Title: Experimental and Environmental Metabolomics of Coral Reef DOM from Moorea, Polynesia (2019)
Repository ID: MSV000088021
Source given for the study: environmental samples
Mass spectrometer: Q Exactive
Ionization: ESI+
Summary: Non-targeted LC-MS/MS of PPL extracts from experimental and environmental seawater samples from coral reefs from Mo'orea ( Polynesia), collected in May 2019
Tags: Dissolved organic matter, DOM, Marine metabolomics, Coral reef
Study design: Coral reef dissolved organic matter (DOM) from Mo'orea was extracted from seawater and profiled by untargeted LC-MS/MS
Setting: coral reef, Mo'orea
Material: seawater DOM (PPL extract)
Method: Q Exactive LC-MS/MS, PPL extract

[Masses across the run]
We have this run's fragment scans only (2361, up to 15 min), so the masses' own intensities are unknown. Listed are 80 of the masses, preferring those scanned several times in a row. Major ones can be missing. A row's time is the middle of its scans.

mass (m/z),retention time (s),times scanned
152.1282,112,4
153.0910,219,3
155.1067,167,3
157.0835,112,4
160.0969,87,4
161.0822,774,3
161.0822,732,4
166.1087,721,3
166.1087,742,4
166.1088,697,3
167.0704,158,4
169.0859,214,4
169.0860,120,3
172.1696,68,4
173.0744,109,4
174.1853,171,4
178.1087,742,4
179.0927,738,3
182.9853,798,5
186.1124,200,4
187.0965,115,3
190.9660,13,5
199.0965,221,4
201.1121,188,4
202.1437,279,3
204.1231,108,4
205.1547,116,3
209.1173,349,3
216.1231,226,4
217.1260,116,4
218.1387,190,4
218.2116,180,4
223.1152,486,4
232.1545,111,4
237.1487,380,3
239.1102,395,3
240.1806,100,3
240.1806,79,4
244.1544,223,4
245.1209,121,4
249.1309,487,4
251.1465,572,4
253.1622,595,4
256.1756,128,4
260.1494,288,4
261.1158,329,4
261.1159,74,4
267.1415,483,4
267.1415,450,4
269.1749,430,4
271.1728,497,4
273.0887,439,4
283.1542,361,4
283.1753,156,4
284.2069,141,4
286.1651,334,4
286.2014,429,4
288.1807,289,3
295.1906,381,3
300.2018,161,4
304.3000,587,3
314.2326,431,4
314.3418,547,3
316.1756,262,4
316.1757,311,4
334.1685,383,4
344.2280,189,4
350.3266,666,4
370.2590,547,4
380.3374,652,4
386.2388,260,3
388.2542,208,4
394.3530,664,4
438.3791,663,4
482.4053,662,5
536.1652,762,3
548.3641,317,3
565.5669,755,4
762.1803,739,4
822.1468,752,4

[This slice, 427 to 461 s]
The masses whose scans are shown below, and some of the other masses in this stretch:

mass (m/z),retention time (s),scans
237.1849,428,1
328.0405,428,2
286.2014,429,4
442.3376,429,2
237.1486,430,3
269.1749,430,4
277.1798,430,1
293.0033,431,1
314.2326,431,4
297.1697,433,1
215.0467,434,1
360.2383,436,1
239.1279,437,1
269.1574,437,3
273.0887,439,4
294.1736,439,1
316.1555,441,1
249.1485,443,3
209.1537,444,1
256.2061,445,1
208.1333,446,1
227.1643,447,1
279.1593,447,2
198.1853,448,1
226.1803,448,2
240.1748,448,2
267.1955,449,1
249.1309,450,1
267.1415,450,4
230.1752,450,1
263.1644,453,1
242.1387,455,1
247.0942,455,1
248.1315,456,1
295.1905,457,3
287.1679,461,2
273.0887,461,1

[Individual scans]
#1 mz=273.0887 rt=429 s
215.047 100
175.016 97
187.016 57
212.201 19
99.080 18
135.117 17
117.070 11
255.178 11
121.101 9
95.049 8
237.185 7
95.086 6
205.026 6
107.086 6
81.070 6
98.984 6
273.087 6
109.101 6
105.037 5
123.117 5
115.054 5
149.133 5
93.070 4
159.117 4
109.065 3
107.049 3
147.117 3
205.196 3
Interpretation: Tentative composition C12H18O5P+. Confidence 0.78.
Annotated peaks:
- m/z 81.070 C6H9+
- m/z 95.049 C6H7O+
- m/z 95.086 C7H11+
- m/z 98.984 H4O4P+
- m/z 99.080 C6H11O+
- m/z 107.086 C8H11+
- m/z 109.101 C8H13+
- m/z 115.054 C9H7+
- m/z 117.070 C9H9+
- m/z 121.101 C9H13+
- m/z 123.117 C9H15+
- m/z 135.117 C10H15+
- m/z 149.133 C11H17+
- m/z 175.016 C6H8O4P+ (loss of C6H10O)
- m/z 187.016 C7H8O4P+ (loss of C5H10O)
- m/z 205.026 C7H10O5P+ (loss of C5H8)
- m/z 215.047 C9H12O4P+ (loss of C3H6O)
- m/z 273.087 precursor

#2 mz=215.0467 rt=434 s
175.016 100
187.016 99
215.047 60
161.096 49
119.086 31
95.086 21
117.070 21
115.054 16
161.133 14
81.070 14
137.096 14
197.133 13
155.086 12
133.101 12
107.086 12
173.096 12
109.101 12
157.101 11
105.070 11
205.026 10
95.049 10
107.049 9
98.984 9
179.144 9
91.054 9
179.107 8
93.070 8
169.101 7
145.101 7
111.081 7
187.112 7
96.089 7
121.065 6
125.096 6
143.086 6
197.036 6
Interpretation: Likely formula C9H11O4P ([M+H]+, ion C9H12O4P+). Confidence 0.86.
Annotated peaks:
- m/z 81.070 C6H9+
- m/z 91.054 C7H7+
- m/z 93.070 C7H9+
- m/z 95.049 C6H7O+
- m/z 95.086 C7H11+
- m/z 98.984 H4O4P+
- m/z 105.070 C8H9+
- m/z 107.049 C7H7O+
- m/z 107.086 C8H11+
- m/z 111.081 C7H11O+
- m/z 115.054 C9H7+
- m/z 117.070 C9H9+ (loss of H3PO4)
- m/z 119.086 C9H11+ (loss of HO4P)
- m/z 121.065 C8H9O+ (loss of CH3O3P)
- m/z 175.016 C6H8O4P+ (loss of C3H4)
- m/z 187.016 C7H8O4P+ (loss of C2H4)
- m/z 197.036 C9H10O3P+ (loss of H2O)
- m/z 215.047 precursor

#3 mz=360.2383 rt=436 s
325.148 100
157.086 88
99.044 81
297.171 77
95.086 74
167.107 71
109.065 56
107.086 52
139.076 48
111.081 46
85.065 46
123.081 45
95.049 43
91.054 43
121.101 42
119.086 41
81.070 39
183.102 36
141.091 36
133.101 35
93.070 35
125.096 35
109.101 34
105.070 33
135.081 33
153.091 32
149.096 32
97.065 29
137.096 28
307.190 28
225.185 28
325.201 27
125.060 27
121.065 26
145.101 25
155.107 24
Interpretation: Ion formula C18H34NO6+; adduct and structure open. Confidence 1.00.
Annotated peaks:
- m/z 81.070 C6H9+
- m/z 85.065 C5H9O+
- m/z 91.054 C7H7+
- m/z 93.070 C7H9+
- m/z 95.049 C6H7O+
- m/z 95.086 C7H11+
- m/z 97.065 C6H9O+
- m/z 99.044 C5H7O2+
- m/z 105.070 C8H9+
- m/z 107.086 C8H11+
- m/z 109.065 C7H9O+
- m/z 109.101 C8H13+
- m/z 111.081 C7H11O+
- m/z 119.086 C9H11+
- m/z 121.065 C8H9O+
- m/z 121.101 C9H13+
- m/z 123.081 C8H11O+
- m/z 125.060 C7H9O2+
- m/z 125.096 C8H13O+
- m/z 133.101 C10H13+
- m/z 135.081 C9H11O+
- m/z 137.096 C9H13O+
- m/z 139.076 C8H11O2+
- m/z 141.091 C8H13O2+
- m/z 145.101 C11H13+
- m/z 149.096 C10H13O+
- m/z 153.091 C9H13O2+
- m/z 155.107 C9H15O2+
- m/z 157.086 C8H13O3+
- m/z 167.107 C10H15O2+
- m/z 183.102 C10H15O3+
- m/z 225.185 C14H25O2+
- m/z 307.190 C18H27O4+ (loss of 2 H2O + NH3)
- m/z 325.201 C18H29O5+ (loss of H2O + NH3)

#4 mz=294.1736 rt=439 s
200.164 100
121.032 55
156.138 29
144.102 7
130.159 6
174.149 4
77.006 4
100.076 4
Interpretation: Likely formula C13H27NO4S ([M+H]+, ion C13H28NO4S+). Confidence 0.85.
Annotated peaks:
- m/z 77.006 C2H5OS+
- m/z 121.032 C4H9O2S+
- m/z 130.159 C8H20N+
- m/z 144.102 C7H14NO2+
- m/z 156.138 C9H18NO+
- m/z 174.149 C9H20NO2+
- m/z 200.164 C11H22NO2+ (loss of C2H6O2S)

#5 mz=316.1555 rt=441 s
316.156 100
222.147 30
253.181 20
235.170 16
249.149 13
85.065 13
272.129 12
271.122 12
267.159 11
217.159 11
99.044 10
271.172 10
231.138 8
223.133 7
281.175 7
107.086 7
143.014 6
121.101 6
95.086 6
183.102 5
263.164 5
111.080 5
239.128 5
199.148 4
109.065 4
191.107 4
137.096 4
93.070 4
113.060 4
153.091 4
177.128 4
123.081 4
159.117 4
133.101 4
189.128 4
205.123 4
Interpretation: Elutes with scan 4, and the two masses fit one molecule, C13H27NO4S, as [M+H]+ there and [M+Na]+ here. So this ion is probably C13H27NNaO4S+.
Annotated peaks:
- m/z 85.065 C5H9O+
- m/z 93.070 C7H9+
- m/z 95.086 C7H11+
- m/z 99.044 C5H7O2+
- m/z 107.086 C8H11+
- m/z 109.065 C7H9O+
- m/z 111.080 C7H11O+
- m/z 113.060 C6H9O2+
- m/z 121.101 C9H13+
- m/z 123.081 C8H11O+
- m/z 133.101 C10H13+
- m/z 137.096 C9H13O+
- m/z 143.014 C4H8NaO2S+
- m/z 153.091 C9H13O2+
- m/z 159.117 C12H15+
- m/z 177.128 C12H17O+
- m/z 183.102 C10H15O3+
- m/z 222.147 C11H21NNaO2+ (loss of C2H6O2S)
- m/z 272.129 C11H23NNaO3S+ (loss of C2H4O)
- m/z 316.156 precursor

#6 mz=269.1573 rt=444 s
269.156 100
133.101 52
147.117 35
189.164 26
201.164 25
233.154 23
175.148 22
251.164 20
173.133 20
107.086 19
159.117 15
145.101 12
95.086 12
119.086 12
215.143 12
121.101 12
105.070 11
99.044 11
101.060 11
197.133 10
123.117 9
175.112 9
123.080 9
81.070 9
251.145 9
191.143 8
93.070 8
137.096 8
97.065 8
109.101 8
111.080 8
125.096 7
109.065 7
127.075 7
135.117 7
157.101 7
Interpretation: Likely formula C15H24O2S ([M+H]+, ion C15H25O2S+). Confidence 0.70.
Annotated peaks:
- m/z 81.070 C6H9+
- m/z 93.070 C7H9+
- m/z 95.086 C7H11+
- m/z 97.065 C6H9O+
- m/z 99.044 C5H7O2+
- m/z 101.060 C5H9O2+
- m/z 105.070 C8H9+
- m/z 107.086 C8H11+
- m/z 109.065 C7H9O+
- m/z 109.101 C8H13+
- m/z 111.080 C7H11O+
- m/z 119.086 C9H11+
- m/z 121.101 C9H13+
- m/z 123.080 C8H11O+
- m/z 123.117 C9H15+
- m/z 125.096 C8H13O+
- m/z 127.075 C7H11O2+
- m/z 133.101 C10H13+
- m/z 135.117 C10H15+
- m/z 137.096 C9H13O+
- m/z 145.101 C11H13+
- m/z 147.117 C11H15+
- m/z 157.101 C12H13+
- m/z 159.117 C12H15+
- m/z 173.133 C13H17+
- m/z 175.112 C12H15O+
- m/z 175.148 C13H19+ (loss of C2H6O2S)
- m/z 189.164 C14H21+ (loss of CH4O2S)
- m/z 191.143 C13H19O+ (loss of C2H6OS)
- m/z 197.133 C15H17+
- m/z 201.164 C15H21+
- m/z 215.143 C15H19O+
- m/z 233.154 C15H21O2+
- m/z 269.156 precursor

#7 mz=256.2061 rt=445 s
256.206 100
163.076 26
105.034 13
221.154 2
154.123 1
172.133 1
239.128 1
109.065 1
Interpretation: Tentative composition C18H26N+. May be an in-source fragment.

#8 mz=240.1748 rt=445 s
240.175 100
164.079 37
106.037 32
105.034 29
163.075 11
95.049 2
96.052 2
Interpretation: Tentative composition C17H22N+. Another ion of the same compound would help confirm this. Much of the strong signal is not assigned to this ion.

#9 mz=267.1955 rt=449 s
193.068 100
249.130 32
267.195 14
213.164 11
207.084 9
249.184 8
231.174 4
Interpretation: Likely formula C16H26O3 ([M+H]+, ion C16H27O3+). Much of the strong signal is not assigned to this ion.

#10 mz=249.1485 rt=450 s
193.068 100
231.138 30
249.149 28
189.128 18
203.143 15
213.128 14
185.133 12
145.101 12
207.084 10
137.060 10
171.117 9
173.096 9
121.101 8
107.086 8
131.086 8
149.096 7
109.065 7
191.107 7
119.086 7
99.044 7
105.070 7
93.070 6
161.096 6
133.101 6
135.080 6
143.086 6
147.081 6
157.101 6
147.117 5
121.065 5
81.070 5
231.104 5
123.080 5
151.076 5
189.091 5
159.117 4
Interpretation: Likely formula C15H20O3 ([M+H]+, ion C15H21O3+). Confidence 0.78.
Annotated peaks:
- m/z 81.070 C6H9+
- m/z 93.070 C7H9+
- m/z 99.044 C5H7O2+
- m/z 105.070 C8H9+
- m/z 107.086 C8H11+
- m/z 109.065 C7H9O+
- m/z 119.086 C9H11+
- m/z 121.065 C8H9O+
- m/z 121.101 C9H13+
- m/z 123.080 C8H11O+
- m/z 131.086 C10H11+
- m/z 133.101 C10H13+
- m/z 135.080 C9H11O+
- m/z 137.060 C8H9O2+
- m/z 143.086 C11H11+
- m/z 145.101 C11H13+
- m/z 147.081 C10H11O+
- m/z 147.117 C11H15+
- m/z 149.096 C10H13O+
- m/z 151.076 C9H11O2+ (loss of C6H10O)
- m/z 157.101 C12H13+ (loss of C3H8O3)
- m/z 159.117 C12H15+ (loss of C3H6O3)
- m/z 161.096 C11H13O+ (loss of C4H8O2)
- m/z 171.117 C13H15+ (loss of C2H6O3)
- m/z 173.096 C12H13O+ (loss of C3H8O2)
- m/z 185.133 C14H17+ (loss of CH2O2 + H2O)
- m/z 189.091 C12H13O2+ (loss of C3H8O)
- m/z 189.128 C13H17O+ (loss of C2H4O2)
- m/z 191.107 C12H15O2+ (loss of C3H6O)
- m/z 203.143 C14H19O+ (loss of CH2O2)
- m/z 213.128 C15H17O+ (loss of 2 H2O)
- m/z 231.138 C15H19O2+ (loss of H2O)
- m/z 249.149 precursor

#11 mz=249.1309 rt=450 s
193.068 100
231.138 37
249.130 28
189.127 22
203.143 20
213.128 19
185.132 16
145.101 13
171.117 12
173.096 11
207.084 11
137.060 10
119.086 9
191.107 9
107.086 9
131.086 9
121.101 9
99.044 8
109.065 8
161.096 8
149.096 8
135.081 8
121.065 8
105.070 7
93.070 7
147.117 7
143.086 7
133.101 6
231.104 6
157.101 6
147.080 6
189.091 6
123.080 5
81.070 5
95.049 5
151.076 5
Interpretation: Tentative composition C15H21OS+. Another ion of the same compound would help confirm this. Confidence 0.89.
Annotated peaks:
- m/z 81.070 C6H9+
- m/z 93.070 C7H9+
- m/z 95.049 C6H7O+
- m/z 105.070 C8H9+
- m/z 107.086 C8H11+
- m/z 109.065 C7H9O+
- m/z 119.086 C9H11+
- m/z 121.065 C8H9O+
- m/z 121.101 C9H13+
- m/z 123.080 C8H11O+
- m/z 131.086 C10H11+
- m/z 133.101 C10H13+
- m/z 135.081 C9H11O+
- m/z 143.086 C11H11+
- m/z 145.101 C11H13+
- m/z 147.080 C10H11O+
- m/z 147.117 C11H15+
- m/z 149.096 C10H13O+
- m/z 157.101 C12H13+ (loss of C3H8OS)
- m/z 161.096 C11H13O+ (loss of C4H8S)
- m/z 171.117 C13H15+ (loss of C2H6OS)
- m/z 173.096 C12H13O+ (loss of C3H8S)
- m/z 185.132 C14H17+ (loss of CH4OS)
- m/z 189.127 C13H17O+ (loss of C2H4S)
- m/z 193.068 C11H13OS+ (loss of C4H8)
- m/z 203.143 C14H19O+ (loss of CH2S)
- m/z 207.084 C12H15OS+ (loss of C3H6)
- m/z 213.128 C15H17O+
- m/z 249.130 precursor

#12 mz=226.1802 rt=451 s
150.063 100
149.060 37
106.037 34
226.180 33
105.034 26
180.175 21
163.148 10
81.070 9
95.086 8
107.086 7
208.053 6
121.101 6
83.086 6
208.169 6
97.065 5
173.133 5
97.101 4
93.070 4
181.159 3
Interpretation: Ion formula C13H24NO2+; adduct and structure open. This scan alone may not settle the call. Much of the strong signal is not assigned to this ion.

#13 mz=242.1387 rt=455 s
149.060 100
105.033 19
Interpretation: [M+NH4]+ of C12H16O4; best candidate, uncertain: 2-(2-methoxyethoxy)ethyl benzoate, COCCOCCOC(=O)c1ccccc1. Confidence 0.69. Likely class: Benzene and substituted derivatives.
Chance of each structure for C12H16O4 [M+NH4]+:
- 2-(2-methoxyethoxy)ethyl benzoate, COCCOCCOC(=O)c1ccccc1: 0.69
- other: 0.31
Annotated peaks:
- m/z 105.033 C7H5O+
- m/z 149.060 C9H9O2+

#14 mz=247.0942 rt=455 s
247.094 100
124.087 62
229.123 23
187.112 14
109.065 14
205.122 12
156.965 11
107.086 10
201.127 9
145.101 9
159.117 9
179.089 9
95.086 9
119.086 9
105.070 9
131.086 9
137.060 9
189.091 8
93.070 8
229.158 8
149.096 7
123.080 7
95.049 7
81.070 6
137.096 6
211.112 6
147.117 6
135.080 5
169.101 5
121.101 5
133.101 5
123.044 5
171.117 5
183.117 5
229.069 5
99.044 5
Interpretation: Appears at about the same time as scan 13, and together they fit one molecule, C12H16O4, as [M+NH4]+ there and [M+Na]+ here. The ion is then C12H16NaO4+.

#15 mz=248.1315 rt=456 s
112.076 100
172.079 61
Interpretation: Tentative composition C11H22NO3S+. Confidence 0.64.
Annotated peaks:
- m/z 112.076 C6H10NO+
- m/z 172.079 C8H14NOS+ (loss of C3H8O2)

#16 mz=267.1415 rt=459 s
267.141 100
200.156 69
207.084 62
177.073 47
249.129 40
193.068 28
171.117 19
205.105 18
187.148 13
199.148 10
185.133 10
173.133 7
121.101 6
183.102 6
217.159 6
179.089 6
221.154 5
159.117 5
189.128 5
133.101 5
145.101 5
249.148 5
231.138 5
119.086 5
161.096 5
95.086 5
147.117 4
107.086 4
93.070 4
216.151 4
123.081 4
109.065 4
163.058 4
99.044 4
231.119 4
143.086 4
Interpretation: Ion formula C15H23O2S+; adduct and structure open. Confidence 0.97.
Annotated peaks:
- m/z 93.070 C7H9+
- m/z 95.086 C7H11+
- m/z 99.044 C5H7O2+
- m/z 107.086 C8H11+
- m/z 109.065 C7H9O+
- m/z 119.086 C9H11+
- m/z 121.101 C9H13+
- m/z 123.081 C8H11O+
- m/z 133.101 C10H13+
- m/z 143.086 C11H11+
- m/z 145.101 C11H13+
- m/z 147.117 C11H15+
- m/z 159.117 C12H15+
- m/z 161.096 C11H13O+
- m/z 163.058 C10H11S+
- m/z 171.117 C13H15+
- m/z 173.133 C13H17+ (loss of C2H6O2S)
- m/z 177.073 C11H13S+ (loss of C4H10O2)
- m/z 179.089 C11H15S+ (loss of C4H8O2)
- m/z 185.133 C14H17+
- m/z 187.148 C14H19+ (loss of CH4O2S)
- m/z 189.128 C13H17O+ (loss of C2H6OS)
- m/z 193.068 C11H13OS+ (loss of C4H10O)
- m/z 199.148 C15H19+
- m/z 200.156 C15H20+•
- m/z 205.105 C13H17S+ (loss of C2H6O2)
- m/z 207.084 C12H15OS+ (loss of C3H8O)
- m/z 217.159 C15H21O+ (loss of H2OS)
- m/z 221.154 C14H21O2+ (loss of CH2S)
- m/z 231.119 C15H19S+ (loss of 2 H2O)
- m/z 231.138 C15H19O2+
- m/z 267.141 precursor

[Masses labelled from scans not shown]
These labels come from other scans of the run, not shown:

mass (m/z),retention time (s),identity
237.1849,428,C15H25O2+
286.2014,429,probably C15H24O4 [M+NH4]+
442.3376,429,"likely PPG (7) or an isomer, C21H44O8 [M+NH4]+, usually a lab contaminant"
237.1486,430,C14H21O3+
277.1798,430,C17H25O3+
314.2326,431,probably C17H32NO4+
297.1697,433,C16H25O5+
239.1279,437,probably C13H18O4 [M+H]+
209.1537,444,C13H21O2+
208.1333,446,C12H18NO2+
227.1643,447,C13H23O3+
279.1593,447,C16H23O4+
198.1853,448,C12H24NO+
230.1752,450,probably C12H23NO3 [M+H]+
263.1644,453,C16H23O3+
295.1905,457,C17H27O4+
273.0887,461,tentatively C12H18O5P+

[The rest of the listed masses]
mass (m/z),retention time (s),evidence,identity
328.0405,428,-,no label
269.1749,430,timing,probably [M+H]+ of the molecule that gives 286.2014 (C15H24O4)
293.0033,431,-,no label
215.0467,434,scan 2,probably C9H11O4P [M+H]+
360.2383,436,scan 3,C18H34NO6+
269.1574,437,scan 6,probably C15H24O2S [M+H]+
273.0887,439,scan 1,tentatively C12H18O5P+
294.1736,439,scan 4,probably C13H27NO4S [M+H]+
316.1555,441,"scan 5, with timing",probably [M+Na]+ of the molecule that gives 294.1736 (C13H27NO4S)
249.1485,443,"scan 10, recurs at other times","probably C15H20O3 [M+H]+ (perhaps background, or a peak's tail)"
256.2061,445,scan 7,tentatively C18H26N+
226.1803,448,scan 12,probably C13H24NO2+ (the spectrum may be mixed)
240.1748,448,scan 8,tentatively C17H22N+ (the spectrum may be mixed)
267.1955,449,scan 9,probably C16H26O3 [M+H]+ (the spectrum may be mixed)
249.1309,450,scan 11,tentatively C15H21OS+
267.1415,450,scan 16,C15H23O2S+
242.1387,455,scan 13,"tentatively 2-(2-methoxyethoxy)ethyl benzoate, C12H16O4 [M+NH4]+, usually a lab contaminant"
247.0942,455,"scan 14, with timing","probably [M+Na]+ of the molecule that gives 242.1387 (tentatively 2-(2-methoxyethoxy)ethyl benzoate), usually a lab contaminant"
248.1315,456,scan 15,tentatively C11H22NO3S+
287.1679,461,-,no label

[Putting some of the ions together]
- At 429 s, 2 masses probably come from one molecule, C15H24O4: 286.2014 [M+NH4]+ and 269.1749 [M+H]+.
- At 439 s, 2 masses probably come from one molecule, C13H27NO4S: 294.1736 [M+H]+ and 316.1555 [M+Na]+.
- At 455 s, 2 masses probably come from one molecule, tentatively 2-(2-methoxyethoxy)ethyl benzoate (C12H16O4), usually a lab contaminant: 242.1387 [M+NH4]+ and 247.0942 [M+Na]+.